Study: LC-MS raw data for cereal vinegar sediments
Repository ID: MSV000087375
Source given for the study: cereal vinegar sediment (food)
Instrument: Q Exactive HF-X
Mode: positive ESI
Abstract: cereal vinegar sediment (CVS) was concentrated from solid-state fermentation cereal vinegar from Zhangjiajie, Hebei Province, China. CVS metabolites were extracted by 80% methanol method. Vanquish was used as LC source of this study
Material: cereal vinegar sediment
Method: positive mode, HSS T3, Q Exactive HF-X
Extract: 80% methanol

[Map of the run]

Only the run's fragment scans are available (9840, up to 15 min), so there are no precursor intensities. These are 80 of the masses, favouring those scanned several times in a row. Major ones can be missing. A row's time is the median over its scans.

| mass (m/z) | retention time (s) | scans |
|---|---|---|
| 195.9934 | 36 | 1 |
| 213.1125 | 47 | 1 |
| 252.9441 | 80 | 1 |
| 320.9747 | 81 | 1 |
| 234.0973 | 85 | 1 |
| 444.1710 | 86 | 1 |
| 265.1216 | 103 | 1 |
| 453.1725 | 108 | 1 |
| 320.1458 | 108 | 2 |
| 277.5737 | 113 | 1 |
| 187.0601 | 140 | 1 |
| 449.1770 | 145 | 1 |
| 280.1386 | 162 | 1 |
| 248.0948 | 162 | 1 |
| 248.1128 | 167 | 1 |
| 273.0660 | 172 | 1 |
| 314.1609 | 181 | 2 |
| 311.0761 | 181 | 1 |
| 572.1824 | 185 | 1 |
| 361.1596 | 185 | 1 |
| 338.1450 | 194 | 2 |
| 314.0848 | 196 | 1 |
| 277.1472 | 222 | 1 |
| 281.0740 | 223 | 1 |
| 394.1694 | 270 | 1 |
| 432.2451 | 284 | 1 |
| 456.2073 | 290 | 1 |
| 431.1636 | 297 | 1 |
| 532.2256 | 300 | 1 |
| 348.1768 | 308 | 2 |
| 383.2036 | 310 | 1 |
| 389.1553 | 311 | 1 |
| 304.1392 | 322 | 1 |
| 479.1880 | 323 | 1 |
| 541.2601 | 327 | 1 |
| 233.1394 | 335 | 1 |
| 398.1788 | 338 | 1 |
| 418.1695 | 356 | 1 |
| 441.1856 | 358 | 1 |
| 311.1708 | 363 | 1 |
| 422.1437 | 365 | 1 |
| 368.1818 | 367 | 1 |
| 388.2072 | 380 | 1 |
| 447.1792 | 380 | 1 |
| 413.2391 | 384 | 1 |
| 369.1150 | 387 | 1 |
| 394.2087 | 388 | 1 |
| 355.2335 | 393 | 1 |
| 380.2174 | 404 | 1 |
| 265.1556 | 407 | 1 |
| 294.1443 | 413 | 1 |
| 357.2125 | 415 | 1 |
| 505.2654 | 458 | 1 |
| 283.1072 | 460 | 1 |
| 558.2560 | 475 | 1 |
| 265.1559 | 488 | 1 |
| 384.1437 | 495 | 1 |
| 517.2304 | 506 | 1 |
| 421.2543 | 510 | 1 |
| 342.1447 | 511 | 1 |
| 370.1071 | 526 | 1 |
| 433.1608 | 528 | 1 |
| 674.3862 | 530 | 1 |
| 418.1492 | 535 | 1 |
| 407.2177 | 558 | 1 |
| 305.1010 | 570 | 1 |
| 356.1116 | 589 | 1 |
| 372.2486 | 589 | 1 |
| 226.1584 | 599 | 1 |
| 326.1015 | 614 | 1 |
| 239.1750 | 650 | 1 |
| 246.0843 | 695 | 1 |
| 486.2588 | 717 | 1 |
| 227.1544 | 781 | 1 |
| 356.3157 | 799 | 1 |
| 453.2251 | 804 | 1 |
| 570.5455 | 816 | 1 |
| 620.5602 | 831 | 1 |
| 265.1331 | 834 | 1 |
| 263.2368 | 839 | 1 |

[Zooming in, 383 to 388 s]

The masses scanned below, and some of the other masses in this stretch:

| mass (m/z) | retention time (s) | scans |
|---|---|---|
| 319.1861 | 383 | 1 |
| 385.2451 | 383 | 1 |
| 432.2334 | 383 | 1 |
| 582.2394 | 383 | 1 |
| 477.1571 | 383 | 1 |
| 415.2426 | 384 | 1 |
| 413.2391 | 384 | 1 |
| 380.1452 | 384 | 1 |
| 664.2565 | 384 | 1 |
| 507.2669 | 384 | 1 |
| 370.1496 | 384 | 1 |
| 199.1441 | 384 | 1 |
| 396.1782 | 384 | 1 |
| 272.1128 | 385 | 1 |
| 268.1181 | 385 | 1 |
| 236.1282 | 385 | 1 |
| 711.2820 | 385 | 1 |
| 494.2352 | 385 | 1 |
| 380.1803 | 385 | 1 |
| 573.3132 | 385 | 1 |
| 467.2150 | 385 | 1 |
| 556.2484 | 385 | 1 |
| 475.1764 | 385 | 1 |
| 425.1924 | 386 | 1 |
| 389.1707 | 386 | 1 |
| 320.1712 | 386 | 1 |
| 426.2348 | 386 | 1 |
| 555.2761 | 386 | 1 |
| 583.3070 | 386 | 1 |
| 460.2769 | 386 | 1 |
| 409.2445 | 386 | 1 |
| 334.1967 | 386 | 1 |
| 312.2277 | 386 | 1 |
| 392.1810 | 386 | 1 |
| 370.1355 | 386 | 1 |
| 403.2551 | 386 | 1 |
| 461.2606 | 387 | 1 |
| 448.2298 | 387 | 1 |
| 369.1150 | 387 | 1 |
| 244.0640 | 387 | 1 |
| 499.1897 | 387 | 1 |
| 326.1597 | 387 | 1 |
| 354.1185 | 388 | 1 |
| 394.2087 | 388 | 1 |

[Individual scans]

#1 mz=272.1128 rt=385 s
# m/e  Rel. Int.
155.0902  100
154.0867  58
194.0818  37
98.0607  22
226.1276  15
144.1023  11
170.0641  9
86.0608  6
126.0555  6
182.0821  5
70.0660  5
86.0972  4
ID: Best ion formula, uncertain: C12H18NO6+. This scan alone may not settle the call. (p = 0.75).
Annotated peaks: 70.0660 C4H8N+ | 86.0608 C4H8NO+ | 86.0972 C5H12N+ | 98.0607 C5H8NO+ | 126.0555 C6H8NO2+ | 144.1023 C7H14NO2+ | 154.0867 C8H12NO2+ | 182.0821 C9H12NO3+ | 194.0818 C10H12NO3+

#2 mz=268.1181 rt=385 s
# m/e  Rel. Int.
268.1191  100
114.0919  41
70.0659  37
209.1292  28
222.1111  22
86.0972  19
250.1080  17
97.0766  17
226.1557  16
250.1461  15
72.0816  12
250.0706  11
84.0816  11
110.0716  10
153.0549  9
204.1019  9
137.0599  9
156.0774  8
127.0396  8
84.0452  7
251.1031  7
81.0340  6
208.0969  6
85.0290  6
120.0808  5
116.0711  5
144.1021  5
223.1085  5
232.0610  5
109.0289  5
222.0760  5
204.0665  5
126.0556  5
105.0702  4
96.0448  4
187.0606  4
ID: Best ion formula, uncertain: C13H18NO5+. (p = 0.82).
Annotated peaks: 70.0659 C4H8N+ | 72.0816 C4H10N+ | 81.0340 C5H5O+ | 84.0452 C4H6NO+ | 84.0816 C5H10N+ | 85.0290 C4H5O2+ | 86.0972 C5H12N+ | 96.0448 C5H6NO+ | 105.0702 C8H9+ | 109.0289 C6H5O2+ | 114.0919 C6H12NO+ | 116.0711 C5H10NO2+ | 120.0808 C8H10N+ | 126.0556 C6H8NO2+ | 127.0396 C6H7O3+ | 137.0599 C8H9O2+ | 144.1021 C7H14NO2+ | 153.0549 C8H9O3+ | 187.0606 C8H11O5+ | 204.0665 C11H10NO3+ | 204.1019 C12H14NO2+ | 208.0969 C11H14NO3+ | 250.1080 C13H16NO4+ | 268.1191 precursor

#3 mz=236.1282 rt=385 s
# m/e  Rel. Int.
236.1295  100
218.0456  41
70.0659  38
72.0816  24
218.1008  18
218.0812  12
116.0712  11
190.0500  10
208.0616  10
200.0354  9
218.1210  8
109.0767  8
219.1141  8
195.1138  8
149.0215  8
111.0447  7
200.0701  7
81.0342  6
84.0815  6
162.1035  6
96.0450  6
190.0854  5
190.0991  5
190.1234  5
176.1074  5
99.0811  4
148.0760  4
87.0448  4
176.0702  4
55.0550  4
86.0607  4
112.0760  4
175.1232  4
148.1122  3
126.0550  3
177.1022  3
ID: Best ion formula, uncertain: C13H18NO3+.

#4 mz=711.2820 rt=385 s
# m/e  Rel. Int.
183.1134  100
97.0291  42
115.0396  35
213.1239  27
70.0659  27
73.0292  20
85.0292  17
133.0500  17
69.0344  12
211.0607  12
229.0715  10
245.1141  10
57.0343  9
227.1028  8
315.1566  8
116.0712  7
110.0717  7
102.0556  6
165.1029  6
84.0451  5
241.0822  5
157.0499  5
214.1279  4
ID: Low-mass fragments fit 165.1029 C9H13N2O+, 133.0500 C5H9O4+, 116.0712 C5H10NO2+, 115.0396 C5H7O3+, 110.0717 C5H8N3+, 102.0556 C4H8NO2+, 97.0291 C5H5O2+, 85.0292 C4H5O2+, 84.0451 C4H6NO+, 73.0292 C3H5O2+, 70.0659 C4H8N+, 69.0344 C4H5O+. Often a marker: 70.0659 (proline immonium); isomers are possible. Formula: undetermined. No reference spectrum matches.

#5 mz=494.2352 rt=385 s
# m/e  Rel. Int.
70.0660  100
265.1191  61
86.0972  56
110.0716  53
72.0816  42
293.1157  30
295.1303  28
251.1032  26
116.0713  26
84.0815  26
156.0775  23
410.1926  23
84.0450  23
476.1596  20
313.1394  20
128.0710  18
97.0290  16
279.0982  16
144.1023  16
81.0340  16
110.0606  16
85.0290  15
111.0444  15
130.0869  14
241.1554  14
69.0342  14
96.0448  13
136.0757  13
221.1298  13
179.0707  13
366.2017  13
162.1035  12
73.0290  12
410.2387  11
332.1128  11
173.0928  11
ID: Low-mass fragments fit 173.0928 C7H13N2O3+, 162.1035 C9H12N3+, 156.0775 C6H10N3O2+, 144.1023 C7H14NO2+, 130.0869 C6H12NO2+, 128.0710 C6H10NO2+, 116.0713 C5H10NO2+, 111.0444 C6H7O2+, 110.0716 C5H8N3+, 110.0606 C6H8NO+, 97.0290 C5H5O2+, 96.0448 C5H6NO+, 86.0972 C5H12N+, 85.0290 C4H5O2+, 84.0815 C5H10N+, 84.0450 C4H6NO+, 81.0340 C5H5O+, 73.0290 C3H5O2+, 72.0816 C4H10N+, 70.0660 C4H8N+, 69.0342 C4H5O+. Often a marker: 110.0716 (histidine immonium), 86.0972 (leucine or isoleucine immonium), 84.0815 (lysine or pipecolate immonium); isomers are possible. Formula: undetermined. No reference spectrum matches.

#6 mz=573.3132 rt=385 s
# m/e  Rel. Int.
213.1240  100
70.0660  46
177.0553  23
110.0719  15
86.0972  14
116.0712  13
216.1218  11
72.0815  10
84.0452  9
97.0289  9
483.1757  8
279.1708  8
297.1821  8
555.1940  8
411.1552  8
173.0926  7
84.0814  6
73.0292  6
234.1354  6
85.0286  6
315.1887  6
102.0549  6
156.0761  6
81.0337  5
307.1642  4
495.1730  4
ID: Likely formula C13H22N2O5 ([2M+H]+, ion C26H45N4O10+). (p = 0.80). Class: Carboxylic acids and derivatives. This ion alone may not settle the call.
Annotated peaks: 70.0660 C4H8N+ | 72.0815 C4H10N+ | 73.0292 C3H5O2+ | 81.0337 C5H5O+ | 84.0452 C4H6NO+ | 84.0814 C5H10N+ | 85.0286 C4H5O2+ | 86.0972 C5H12N+ | 97.0289 C5H5O2+ | 102.0549 C4H8NO2+ | 110.0719 C5H8N3+ | 116.0712 C5H10NO2+ | 173.0926 C7H13N2O3+ | 177.0553 C10H9O3+ | 213.1240 C10H17N2O3+ | 234.1354 C10H20NO5+ | 279.1708 C15H23N2O3+ | 297.1821 C15H25N2O4+ | 315.1887 C10H27N4O7+

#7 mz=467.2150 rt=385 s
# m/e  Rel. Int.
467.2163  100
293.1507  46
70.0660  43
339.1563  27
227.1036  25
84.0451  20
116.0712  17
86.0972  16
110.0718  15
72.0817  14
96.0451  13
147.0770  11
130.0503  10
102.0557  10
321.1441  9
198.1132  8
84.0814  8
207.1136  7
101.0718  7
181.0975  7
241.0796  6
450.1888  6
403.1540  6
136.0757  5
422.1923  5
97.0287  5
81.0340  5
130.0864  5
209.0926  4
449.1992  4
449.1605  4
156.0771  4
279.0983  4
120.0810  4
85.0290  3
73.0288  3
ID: Low-mass fragments fit 156.0771 C6H10N3O2+, 147.0770 C5H11N2O3+, 130.0864 C6H12NO2+, 130.0503 C5H8NO3+, 120.0810 C8H10N+, 116.0712 C5H10NO2+, 110.0718 C5H8N3+, 102.0557 C4H8NO2+, 101.0718 C4H9N2O+, 97.0287 C5H5O2+, 96.0451 C5H6NO+, 86.0972 C5H12N+, 85.0290 C4H5O2+, 84.0814 C5H10N+, 84.0451 C4H6NO+, 81.0340 C5H5O+, 73.0288 C3H5O2+, 72.0817 C4H10N+, 70.0660 C4H8N+. Often a marker: 110.0718 (histidine immonium), 86.0972 (leucine or isoleucine immonium), 84.0814 (lysine or pipecolate immonium); isomers are possible. Tentative formulas, best first: C21H31N4O8+, score 0.16; C24H32N2NaO6+, score 0.10. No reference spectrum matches.

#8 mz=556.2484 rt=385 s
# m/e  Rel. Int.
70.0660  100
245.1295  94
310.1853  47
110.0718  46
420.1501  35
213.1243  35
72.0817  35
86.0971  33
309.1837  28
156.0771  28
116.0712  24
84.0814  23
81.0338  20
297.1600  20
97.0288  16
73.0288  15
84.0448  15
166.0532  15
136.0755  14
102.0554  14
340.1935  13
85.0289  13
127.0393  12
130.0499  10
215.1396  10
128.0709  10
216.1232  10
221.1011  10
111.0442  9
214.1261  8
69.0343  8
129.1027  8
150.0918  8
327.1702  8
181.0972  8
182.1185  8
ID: Low-mass fragments fit 156.0771 C6H10N3O2+, 150.0918 C9H12NO+, 129.1027 C6H13N2O+, 128.0709 C6H10NO2+, 127.0393 C6H7O3+, 116.0712 C5H10NO2+, 111.0442 C6H7O2+, 110.0718 C5H8N3+, 102.0554 C4H8NO2+, 97.0288 C5H5O2+, 86.0971 C5H12N+, 85.0289 C4H5O2+, 84.0814 C5H10N+, 84.0448 C4H6NO+, 81.0338 C5H5O+, 73.0288 C3H5O2+, 70.0660 C4H8N+, 69.0343 C4H5O+. Often a marker: 110.0718 (histidine immonium), 86.0971 (leucine or isoleucine immonium), 84.0814 (lysine or pipecolate immonium); isomers are possible. Formula: undetermined. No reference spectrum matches.

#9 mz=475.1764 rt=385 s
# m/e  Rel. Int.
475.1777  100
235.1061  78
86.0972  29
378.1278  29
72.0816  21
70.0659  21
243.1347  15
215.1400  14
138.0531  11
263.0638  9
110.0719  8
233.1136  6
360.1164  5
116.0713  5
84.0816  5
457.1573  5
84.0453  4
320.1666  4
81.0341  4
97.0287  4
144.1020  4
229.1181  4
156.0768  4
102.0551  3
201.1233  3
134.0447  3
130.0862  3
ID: Low-mass fragments fit 116.0713 C5H10NO2+, 110.0719 C5H8N3+, 86.0972 C5H12N+, 84.0816 C5H10N+, 84.0453 C4H6NO+, 72.0816 C4H10N+, 70.0659 C4H8N+. Often a marker: 86.0972 (leucine or isoleucine immonium), 70.0659 (proline immonium); isomers are possible. Formula: undetermined. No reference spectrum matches.

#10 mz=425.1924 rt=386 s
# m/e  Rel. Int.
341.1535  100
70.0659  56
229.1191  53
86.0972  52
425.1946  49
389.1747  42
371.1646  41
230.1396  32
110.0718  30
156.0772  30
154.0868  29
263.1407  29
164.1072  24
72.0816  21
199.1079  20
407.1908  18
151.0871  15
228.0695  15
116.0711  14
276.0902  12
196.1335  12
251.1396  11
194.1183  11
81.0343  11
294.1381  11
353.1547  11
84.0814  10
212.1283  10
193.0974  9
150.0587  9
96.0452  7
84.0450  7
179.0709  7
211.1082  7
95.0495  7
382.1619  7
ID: Best ion formula, uncertain: C20H29N2O8+. This scan alone may not settle the call. (p = 0.68).
Annotated peaks: 70.0659 C4H8N+ | 72.0816 C4H10N+ | 81.0343 C5H5O+ | 84.0450 C4H6NO+ | 84.0814 C5H10N+ | 86.0972 C5H12N+ | 95.0495 C6H7O+ | 96.0452 C5H6NO+ | 116.0711 C5H10NO2+ | 151.0871 C8H11N2O+ | 154.0868 C8H12NO2+ | 164.1072 C10H14NO+ | 179.0709 C10H11O3+ | 193.0974 C10H13N2O2+ | 194.1183 C11H16NO2+ | 196.1335 C11H18NO2+ | 199.1079 C9H15N2O3+ | 211.1082 C10H15N2O3+ | 212.1283 C11H18NO3+ | 229.1191 C10H17N2O4+ | 230.1396 C11H20NO4+ | 251.1396 C13H19N2O3+ | 263.1407 C14H19N2O3+ | 276.0902 C17H12N2O2+• | 294.1381 C18H18N2O2+• | 425.1946 precursor
Chance of each structure for C20H28N2O8 [M+H]+: O=C(O)C(Cc1ccccc1)NC(=O)C1CCCN1CC(=O)C(O)C(O)C(O)CO (in silico) (6%) | O=C(O)C(Cc1ccccc1)NC(=O)C1CCCN1CC1(O)OC(CO)C(O)C1O (in silico) (6%) | not listed (88%)

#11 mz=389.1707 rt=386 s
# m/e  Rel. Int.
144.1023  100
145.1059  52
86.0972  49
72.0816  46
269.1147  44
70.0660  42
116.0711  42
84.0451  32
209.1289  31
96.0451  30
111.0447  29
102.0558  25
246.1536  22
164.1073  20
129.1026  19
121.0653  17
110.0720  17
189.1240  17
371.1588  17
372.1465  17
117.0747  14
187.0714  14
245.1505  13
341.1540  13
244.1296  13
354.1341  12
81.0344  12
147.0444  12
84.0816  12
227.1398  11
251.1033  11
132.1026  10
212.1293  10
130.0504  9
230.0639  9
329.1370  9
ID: Likely formula C20H24N2O6 ([M+H]+, ion C20H25N2O6+). (p = 0.71).
Annotated peaks: 70.0660 C4H8N+ | 72.0816 C4H10N+ | 81.0344 C5H5O+ | 84.0451 C4H6NO+ | 84.0816 C5H10N+ | 86.0972 C5H12N+ | 96.0451 C5H6NO+ | 102.0558 C4H8NO2+ | 111.0447 C6H7O2+ | 116.0711 C5H10NO2+ | 121.0653 C8H9O+ | 129.1026 C6H13N2O+ | 130.0504 C5H8NO3+ | 132.1026 C6H14NO2+ | 144.1023 C7H14NO2+ | 147.0444 C9H7O2+ | 164.1073 C10H14NO+ | 187.0714 C7H11N2O4+ | 189.1240 C8H17N2O3+ | 209.1289 C11H17N2O2+ | 212.1293 C11H18NO3+ | 227.1398 C11H19N2O3+ | 251.1033 C12H15N2O4+ | 269.1147 C12H17N2O5+ | 354.1341 C20H20NO5+ | 372.1465 C20H22NO6+

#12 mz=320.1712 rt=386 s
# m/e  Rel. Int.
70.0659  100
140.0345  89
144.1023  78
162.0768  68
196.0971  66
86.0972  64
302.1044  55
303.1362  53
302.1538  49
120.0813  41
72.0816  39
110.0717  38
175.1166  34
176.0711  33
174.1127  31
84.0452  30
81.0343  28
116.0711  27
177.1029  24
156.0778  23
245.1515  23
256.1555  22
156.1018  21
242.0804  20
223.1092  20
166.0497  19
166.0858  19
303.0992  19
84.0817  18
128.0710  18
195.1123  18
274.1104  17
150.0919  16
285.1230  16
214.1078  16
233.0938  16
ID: Losses from the precursor: CH2O2 + H2O to 256.1555. Low-mass fragments fit 162.0768 C6H12NO4+, 156.0778 C6H10N3O2+, 144.1023 C7H14NO2+, 128.0710 C6H10NO2+, 120.0813 C8H10N+, 116.0711 C5H10NO2+, 110.0717 C5H8N3+, 86.0972 C5H12N+, 84.0817 C5H10N+, 84.0452 C4H6NO+, 81.0343 C5H5O+, 72.0816 C4H10N+, 70.0659 C4H8N+. Often a marker: 120.0813 (phenylalanine immonium), 110.0717 (histidine immonium), 86.0972 (leucine or isoleucine immonium); isomers are possible. Tentative formulas, best first: C15H22N5O3+, score 0.09. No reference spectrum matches.

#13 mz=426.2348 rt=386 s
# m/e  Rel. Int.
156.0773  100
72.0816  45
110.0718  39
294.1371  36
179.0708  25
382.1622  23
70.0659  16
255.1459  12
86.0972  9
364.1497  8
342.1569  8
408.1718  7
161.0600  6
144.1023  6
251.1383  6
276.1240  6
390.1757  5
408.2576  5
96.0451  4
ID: Low-mass fragments fit 156.0773 C6H10N3O2+, 144.1023 C7H14NO2+, 110.0718 C5H8N3+, 86.0972 C5H12N+, 72.0816 C4H10N+, 70.0659 C4H8N+. Often a marker: 110.0718 (histidine immonium), 70.0659 (proline immonium); isomers are possible. Tentative formulas, best first: C19H32N5O6+, score 0.17. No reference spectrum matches.

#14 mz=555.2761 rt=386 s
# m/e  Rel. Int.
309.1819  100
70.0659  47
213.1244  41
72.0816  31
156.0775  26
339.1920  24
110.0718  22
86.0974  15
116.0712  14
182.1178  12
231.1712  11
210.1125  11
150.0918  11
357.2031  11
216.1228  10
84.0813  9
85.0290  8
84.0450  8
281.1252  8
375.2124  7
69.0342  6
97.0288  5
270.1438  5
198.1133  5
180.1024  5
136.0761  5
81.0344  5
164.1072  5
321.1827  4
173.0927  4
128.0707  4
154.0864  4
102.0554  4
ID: Losses from the precursor: C12H20O10 to 231.1712. Low-mass fragments fit 156.0775 C6H10N3O2+, 150.0918 C9H12NO+, 116.0712 C5H10NO2+, 110.0718 C5H8N3+, 97.0288 C5H5O2+, 86.0974 C5H12N+, 85.0290 C4H5O2+, 84.0813 C5H10N+, 84.0450 C4H6NO+, 72.0816 C4H10N+, 70.0659 C4H8N+, 69.0342 C4H5O+. Often a marker: 110.0718 (histidine immonium), 70.0659 (proline immonium); isomers are possible. Formula: undetermined. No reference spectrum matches.

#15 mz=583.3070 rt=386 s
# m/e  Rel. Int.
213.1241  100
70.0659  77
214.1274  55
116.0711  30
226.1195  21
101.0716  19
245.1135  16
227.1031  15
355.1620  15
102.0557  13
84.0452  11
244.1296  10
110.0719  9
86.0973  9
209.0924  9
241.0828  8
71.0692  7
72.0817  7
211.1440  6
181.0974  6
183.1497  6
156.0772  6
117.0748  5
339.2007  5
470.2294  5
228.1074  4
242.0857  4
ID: Likely formula C26H42N6O9 ([M+H]+, ion C26H43N6O9+). (p = 1.00).
Annotated peaks: 70.0659 C4H8N+ | 72.0817 C4H10N+ | 84.0452 C4H6NO+ | 86.0973 C5H12N+ | 101.0716 C4H9N2O+ | 102.0557 C4H8NO2+ | 110.0719 C5H8N3+ | 116.0711 C5H10NO2+ | 156.0772 C6H10N3O2+ | 181.0974 C9H13N2O2+ | 183.1497 C10H19N2O+ | 209.0924 C10H13N2O3+ | 213.1241 C10H17N2O3+ | 226.1195 C10H16N3O3+ | 227.1031 C10H15N2O4+ | 241.0828 C10H13N2O5+ | 244.1296 C10H18N3O4+ | 245.1135 C10H17N2O5+ | 339.2007 C11H27N6O6+ | 355.1620 C15H23N4O6+

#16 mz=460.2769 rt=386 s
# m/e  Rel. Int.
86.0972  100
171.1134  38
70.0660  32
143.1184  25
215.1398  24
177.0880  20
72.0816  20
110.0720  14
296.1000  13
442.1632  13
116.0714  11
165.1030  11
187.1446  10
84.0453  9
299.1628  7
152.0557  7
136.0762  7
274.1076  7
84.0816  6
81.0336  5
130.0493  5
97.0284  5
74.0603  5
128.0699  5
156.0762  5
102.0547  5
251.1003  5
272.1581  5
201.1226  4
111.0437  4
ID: Best ion formula, uncertain: C20H38N5O7+. This ion alone may not settle the call. (p = 0.65).
Annotated peaks: 70.0660 C4H8N+ | 72.0816 C4H10N+ | 74.0603 C3H8NO+ | 81.0336 C5H5O+ | 84.0453 C4H6NO+ | 84.0816 C5H10N+ | 86.0972 C5H12N+ | 97.0284 C5H5O2+ | 102.0547 C4H8NO2+ | 110.0720 C5H8N3+ | 111.0437 C6H7O2+ | 116.0714 C5H10NO2+ | 136.0762 C8H10NO+ | 143.1184 C7H15N2O+ | 152.0557 C4H10NO5+ | 165.1030 C9H13N2O+ | 171.1134 C8H15N2O2+ | 177.0880 C6H13N2O4+ | 187.1446 C9H19N2O2+ | 215.1398 C10H19N2O3+ | 251.1003 C7H15N4O6+ | 272.1581 C7H22N5O6+

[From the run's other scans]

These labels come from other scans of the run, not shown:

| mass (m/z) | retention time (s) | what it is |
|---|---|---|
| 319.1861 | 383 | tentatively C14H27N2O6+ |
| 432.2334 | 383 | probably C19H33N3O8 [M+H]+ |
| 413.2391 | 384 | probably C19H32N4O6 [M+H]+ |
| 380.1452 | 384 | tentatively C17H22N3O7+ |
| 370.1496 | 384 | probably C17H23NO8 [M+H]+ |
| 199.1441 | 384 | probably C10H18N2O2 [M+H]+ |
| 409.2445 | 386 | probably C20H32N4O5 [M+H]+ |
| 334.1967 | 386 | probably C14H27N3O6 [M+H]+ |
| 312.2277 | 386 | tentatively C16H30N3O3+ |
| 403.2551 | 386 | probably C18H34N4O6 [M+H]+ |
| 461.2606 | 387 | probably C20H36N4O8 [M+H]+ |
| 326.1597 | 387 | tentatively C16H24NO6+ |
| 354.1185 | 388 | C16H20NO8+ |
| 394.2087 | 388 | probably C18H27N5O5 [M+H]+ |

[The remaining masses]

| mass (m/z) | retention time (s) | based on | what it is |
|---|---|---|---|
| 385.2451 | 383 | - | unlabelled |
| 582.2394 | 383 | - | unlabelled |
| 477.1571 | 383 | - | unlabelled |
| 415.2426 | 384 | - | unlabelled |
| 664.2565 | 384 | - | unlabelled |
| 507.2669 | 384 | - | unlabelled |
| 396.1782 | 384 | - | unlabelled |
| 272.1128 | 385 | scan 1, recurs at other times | tentatively C12H18NO6+ (perhaps background, or a peak's tail) |
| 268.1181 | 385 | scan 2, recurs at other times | tentatively C13H18NO5+ (perhaps background, or a peak's tail) |
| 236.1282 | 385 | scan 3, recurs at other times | tentatively C13H18NO3+ (perhaps background, or a peak's tail) |
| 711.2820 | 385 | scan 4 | unlabelled |
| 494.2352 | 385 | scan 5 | unlabelled |
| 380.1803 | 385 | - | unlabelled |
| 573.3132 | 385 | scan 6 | probably C13H22N2O5 [2M+H]+ |
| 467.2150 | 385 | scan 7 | unlabelled |
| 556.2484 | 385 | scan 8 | unlabelled |
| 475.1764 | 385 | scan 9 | unlabelled |
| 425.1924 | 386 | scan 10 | tentatively C20H29N2O8+ |
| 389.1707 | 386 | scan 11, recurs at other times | probably C20H24N2O6 [M+H]+ (perhaps background, or a peak's tail) |
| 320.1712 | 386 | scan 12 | unlabelled |
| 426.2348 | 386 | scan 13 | unlabelled |
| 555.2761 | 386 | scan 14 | unlabelled |
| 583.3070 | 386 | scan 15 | probably C26H42N6O9 [M+H]+ |
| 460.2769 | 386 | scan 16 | tentatively C20H38N5O7+ |
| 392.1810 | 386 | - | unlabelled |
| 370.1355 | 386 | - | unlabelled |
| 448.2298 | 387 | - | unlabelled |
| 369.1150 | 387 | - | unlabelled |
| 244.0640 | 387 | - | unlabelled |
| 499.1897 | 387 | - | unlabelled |